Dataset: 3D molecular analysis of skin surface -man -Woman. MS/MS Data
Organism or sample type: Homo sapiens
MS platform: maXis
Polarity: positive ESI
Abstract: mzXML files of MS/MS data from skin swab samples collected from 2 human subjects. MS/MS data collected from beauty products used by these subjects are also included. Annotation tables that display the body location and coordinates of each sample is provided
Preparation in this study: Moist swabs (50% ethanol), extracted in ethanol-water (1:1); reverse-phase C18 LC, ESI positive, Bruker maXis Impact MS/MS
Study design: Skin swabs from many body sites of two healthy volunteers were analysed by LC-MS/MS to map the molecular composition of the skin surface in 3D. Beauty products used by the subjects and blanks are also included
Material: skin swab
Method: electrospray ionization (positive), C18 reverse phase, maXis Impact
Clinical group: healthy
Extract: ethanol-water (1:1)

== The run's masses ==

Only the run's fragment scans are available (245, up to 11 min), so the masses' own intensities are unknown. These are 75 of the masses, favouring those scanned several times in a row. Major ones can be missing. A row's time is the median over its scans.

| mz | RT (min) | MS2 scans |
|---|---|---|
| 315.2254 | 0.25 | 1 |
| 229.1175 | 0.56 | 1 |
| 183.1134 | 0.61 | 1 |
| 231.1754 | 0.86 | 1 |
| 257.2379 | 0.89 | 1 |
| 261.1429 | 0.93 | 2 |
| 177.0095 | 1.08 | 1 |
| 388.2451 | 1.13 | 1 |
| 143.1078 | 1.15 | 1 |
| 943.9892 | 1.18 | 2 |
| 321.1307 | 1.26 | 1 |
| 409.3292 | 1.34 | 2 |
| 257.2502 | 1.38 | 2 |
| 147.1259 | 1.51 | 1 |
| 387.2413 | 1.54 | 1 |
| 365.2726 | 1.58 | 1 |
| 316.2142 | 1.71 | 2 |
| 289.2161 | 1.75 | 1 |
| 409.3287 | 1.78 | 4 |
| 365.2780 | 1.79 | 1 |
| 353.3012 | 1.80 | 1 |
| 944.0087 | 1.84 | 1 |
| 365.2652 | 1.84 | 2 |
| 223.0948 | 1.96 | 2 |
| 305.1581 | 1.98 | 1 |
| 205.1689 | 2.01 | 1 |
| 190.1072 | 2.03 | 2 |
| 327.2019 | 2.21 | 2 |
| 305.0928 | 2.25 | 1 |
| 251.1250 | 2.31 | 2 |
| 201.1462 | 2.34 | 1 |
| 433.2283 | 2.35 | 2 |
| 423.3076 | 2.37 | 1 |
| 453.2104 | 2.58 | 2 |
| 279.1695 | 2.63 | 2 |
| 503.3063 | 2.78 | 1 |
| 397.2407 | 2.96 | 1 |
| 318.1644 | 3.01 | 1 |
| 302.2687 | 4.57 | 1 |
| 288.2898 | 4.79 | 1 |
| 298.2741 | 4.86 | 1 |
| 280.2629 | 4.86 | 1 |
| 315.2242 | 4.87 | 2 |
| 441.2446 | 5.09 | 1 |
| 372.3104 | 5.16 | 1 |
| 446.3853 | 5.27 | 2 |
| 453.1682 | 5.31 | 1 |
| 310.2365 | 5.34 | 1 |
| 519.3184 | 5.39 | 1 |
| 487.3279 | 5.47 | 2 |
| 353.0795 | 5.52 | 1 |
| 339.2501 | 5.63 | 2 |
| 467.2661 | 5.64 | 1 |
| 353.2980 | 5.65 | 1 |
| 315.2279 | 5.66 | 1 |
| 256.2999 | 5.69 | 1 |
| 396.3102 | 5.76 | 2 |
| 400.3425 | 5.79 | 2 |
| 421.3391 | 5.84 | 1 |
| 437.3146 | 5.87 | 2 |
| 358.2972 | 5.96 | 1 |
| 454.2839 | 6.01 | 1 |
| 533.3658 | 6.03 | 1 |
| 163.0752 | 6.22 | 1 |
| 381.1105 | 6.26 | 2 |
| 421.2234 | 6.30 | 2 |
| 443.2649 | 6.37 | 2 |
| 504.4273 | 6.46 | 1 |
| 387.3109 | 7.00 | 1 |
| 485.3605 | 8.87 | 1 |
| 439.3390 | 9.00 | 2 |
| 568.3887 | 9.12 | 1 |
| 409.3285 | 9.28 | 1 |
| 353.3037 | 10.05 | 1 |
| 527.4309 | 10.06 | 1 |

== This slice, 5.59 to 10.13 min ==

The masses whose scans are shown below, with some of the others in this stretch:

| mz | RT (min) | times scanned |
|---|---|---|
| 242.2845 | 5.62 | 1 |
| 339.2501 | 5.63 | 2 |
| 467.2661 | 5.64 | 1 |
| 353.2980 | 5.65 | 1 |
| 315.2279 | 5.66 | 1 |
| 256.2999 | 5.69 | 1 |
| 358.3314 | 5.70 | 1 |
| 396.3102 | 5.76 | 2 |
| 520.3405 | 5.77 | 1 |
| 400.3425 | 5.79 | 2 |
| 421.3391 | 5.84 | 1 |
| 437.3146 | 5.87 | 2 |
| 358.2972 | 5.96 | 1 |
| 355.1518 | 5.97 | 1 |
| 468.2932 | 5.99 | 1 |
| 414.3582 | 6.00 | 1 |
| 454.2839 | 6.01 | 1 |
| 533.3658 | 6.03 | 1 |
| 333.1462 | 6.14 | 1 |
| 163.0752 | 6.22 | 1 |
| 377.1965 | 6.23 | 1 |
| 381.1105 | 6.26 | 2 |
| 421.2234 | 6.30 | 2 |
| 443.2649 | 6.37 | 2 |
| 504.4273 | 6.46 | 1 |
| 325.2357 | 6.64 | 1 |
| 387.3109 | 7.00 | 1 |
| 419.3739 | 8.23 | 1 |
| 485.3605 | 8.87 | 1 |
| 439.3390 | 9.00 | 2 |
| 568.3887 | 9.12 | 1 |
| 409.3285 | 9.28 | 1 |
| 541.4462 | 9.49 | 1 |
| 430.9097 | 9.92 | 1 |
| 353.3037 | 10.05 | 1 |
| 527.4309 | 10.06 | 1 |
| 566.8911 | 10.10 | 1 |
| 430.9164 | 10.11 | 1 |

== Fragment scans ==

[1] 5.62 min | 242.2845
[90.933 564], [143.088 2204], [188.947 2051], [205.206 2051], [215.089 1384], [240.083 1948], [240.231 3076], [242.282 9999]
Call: Ion formula probably C16H36N+.

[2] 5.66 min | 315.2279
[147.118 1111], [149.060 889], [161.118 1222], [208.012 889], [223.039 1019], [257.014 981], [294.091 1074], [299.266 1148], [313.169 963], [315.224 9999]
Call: Ion formula probably C14H32N2NaO4+. This ion alone may not settle the call.

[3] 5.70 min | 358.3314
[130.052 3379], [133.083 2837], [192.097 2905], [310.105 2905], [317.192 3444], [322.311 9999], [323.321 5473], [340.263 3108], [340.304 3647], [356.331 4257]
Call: Losses from the precursor: 2 H2O to 322.311. Ion formula probably C21H44NO3+. Some main peaks are unassigned, so the spectrum may be mixed.

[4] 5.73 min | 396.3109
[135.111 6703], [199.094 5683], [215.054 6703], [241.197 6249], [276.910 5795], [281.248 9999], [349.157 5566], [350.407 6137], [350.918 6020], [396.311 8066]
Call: Ion formula probably C23H42NO4+. Some main peaks are unassigned, so the spectrum may be mixed.

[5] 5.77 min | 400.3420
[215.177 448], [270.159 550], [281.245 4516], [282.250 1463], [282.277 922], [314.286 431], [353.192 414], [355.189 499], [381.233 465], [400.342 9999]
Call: Fragments: 314.286 C22H36N+, 282.277 C18H36NO+, 281.245 C18H33O2+. Ion formula probably C23H46NO4+. Estimated probability 0.82.

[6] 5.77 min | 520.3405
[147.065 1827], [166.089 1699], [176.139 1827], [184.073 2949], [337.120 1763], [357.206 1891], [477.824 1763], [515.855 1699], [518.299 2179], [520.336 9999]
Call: Peaks explained: 357.206 C15H34O7P+, 184.073 C5H15NO4P+, 147.065 C6H11O4+. Ion formula probably C26H51NO7P+.

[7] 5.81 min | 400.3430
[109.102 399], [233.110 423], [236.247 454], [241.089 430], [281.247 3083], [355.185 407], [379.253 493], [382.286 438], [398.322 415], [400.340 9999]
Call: Peaks explained: 281.247 C18H33O2+, 109.102 C8H13+. Ion formula probably C23H46NO4+.

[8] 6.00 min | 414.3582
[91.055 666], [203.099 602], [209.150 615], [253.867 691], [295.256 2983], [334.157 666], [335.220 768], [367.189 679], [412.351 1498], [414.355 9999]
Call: Ion formula probably C24H48NO4+. This ion alone may not settle the call.

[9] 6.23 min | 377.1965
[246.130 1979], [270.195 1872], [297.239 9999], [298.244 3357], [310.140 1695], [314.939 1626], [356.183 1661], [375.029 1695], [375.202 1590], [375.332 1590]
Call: Losses from the precursor: SO3 to 297.239. Ion formula probably C16H34NaO6S+. This scan alone may not settle the call. Some main peaks are unassigned, so the spectrum may be mixed.

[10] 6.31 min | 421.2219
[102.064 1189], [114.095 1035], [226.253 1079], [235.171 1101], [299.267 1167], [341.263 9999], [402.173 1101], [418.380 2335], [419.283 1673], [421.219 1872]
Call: Losses from the precursor: SO3 to 341.263. C18H38NaO7S+; most likely C18H38O7S as [M+Na]+. No structure assigned. This ion alone may not settle the call. Estimated probability 0.80.

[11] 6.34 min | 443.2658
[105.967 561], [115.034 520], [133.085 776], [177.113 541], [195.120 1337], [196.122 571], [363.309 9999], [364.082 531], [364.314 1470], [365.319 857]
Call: Losses from the precursor: SO3 to 363.309. Fragments: 363.309 C20H43O5+, 195.120 C12H19S+. Ion formula probably C20H43O8S+. Estimated probability 0.58.
Ranked candidates for C20H42O8S [M+H]+: CCCCCCCCCCCCOCCOCCOCCOCCOS(=O)(=O)O 0.38 | something else 0.62

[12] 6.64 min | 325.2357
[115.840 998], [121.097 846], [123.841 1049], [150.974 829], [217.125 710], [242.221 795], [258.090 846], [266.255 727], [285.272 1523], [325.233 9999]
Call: Composition C17H34NaO4+; not identified further. This ion alone may not settle the call.

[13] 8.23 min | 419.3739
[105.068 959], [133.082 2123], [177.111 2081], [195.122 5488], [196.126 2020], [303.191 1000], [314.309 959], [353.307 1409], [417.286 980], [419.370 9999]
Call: Assigned ions: 353.307 C22H41O3+, 195.122 C8H19O5+. C24H51O5+; most likely C24H50O5 as [M+H]+. No structure assigned.

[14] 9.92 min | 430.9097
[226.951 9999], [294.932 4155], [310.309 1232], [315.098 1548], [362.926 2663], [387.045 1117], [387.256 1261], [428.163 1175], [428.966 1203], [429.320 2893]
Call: Likely salt cluster ion. This scan alone may not settle the call. Estimated probability 0.64.

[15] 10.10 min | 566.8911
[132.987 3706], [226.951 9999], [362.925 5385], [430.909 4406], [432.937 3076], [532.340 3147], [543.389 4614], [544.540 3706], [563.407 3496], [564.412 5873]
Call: Likely salt cluster ion. Estimated probability 0.65.

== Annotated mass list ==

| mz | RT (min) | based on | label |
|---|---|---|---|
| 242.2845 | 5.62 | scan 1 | tentatively C16H36N+ |
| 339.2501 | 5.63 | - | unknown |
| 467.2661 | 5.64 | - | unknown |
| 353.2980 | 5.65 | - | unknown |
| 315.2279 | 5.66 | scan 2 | tentatively C14H32N2NaO4+ |
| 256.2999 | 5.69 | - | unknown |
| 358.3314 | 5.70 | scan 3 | tentatively C21H44NO3+ (the spectrum may be mixed) |
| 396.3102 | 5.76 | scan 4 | tentatively C23H42NO4+ (the spectrum may be mixed) |
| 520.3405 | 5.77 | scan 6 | tentatively C26H51NO7P+ |
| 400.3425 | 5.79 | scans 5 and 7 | tentatively C23H46NO4+ |
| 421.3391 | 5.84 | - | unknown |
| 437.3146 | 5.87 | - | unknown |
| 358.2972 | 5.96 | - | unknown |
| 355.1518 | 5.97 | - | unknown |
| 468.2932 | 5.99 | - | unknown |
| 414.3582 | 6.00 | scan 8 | tentatively C24H48NO4+ |
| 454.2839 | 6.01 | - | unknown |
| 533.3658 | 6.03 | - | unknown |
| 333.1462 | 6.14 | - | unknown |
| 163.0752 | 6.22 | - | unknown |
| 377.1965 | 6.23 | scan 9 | tentatively C16H34NaO6S+ (the spectrum may be mixed) |
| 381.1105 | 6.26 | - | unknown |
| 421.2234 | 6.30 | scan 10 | probably C18H38O7S [M+Na]+ |
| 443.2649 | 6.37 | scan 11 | tentatively C20H43O8S+ |
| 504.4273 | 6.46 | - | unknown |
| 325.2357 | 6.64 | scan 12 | probably C17H34NaO4+ |
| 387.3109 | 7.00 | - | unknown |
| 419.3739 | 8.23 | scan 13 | probably C24H50O5 [M+H]+ |
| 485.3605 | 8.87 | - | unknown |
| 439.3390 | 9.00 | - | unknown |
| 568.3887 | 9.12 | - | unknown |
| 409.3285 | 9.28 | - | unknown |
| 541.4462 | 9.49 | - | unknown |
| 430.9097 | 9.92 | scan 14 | probably a salt cluster ion |
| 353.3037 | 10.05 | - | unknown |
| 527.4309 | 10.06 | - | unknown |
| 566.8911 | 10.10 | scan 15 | probably a salt cluster ion |
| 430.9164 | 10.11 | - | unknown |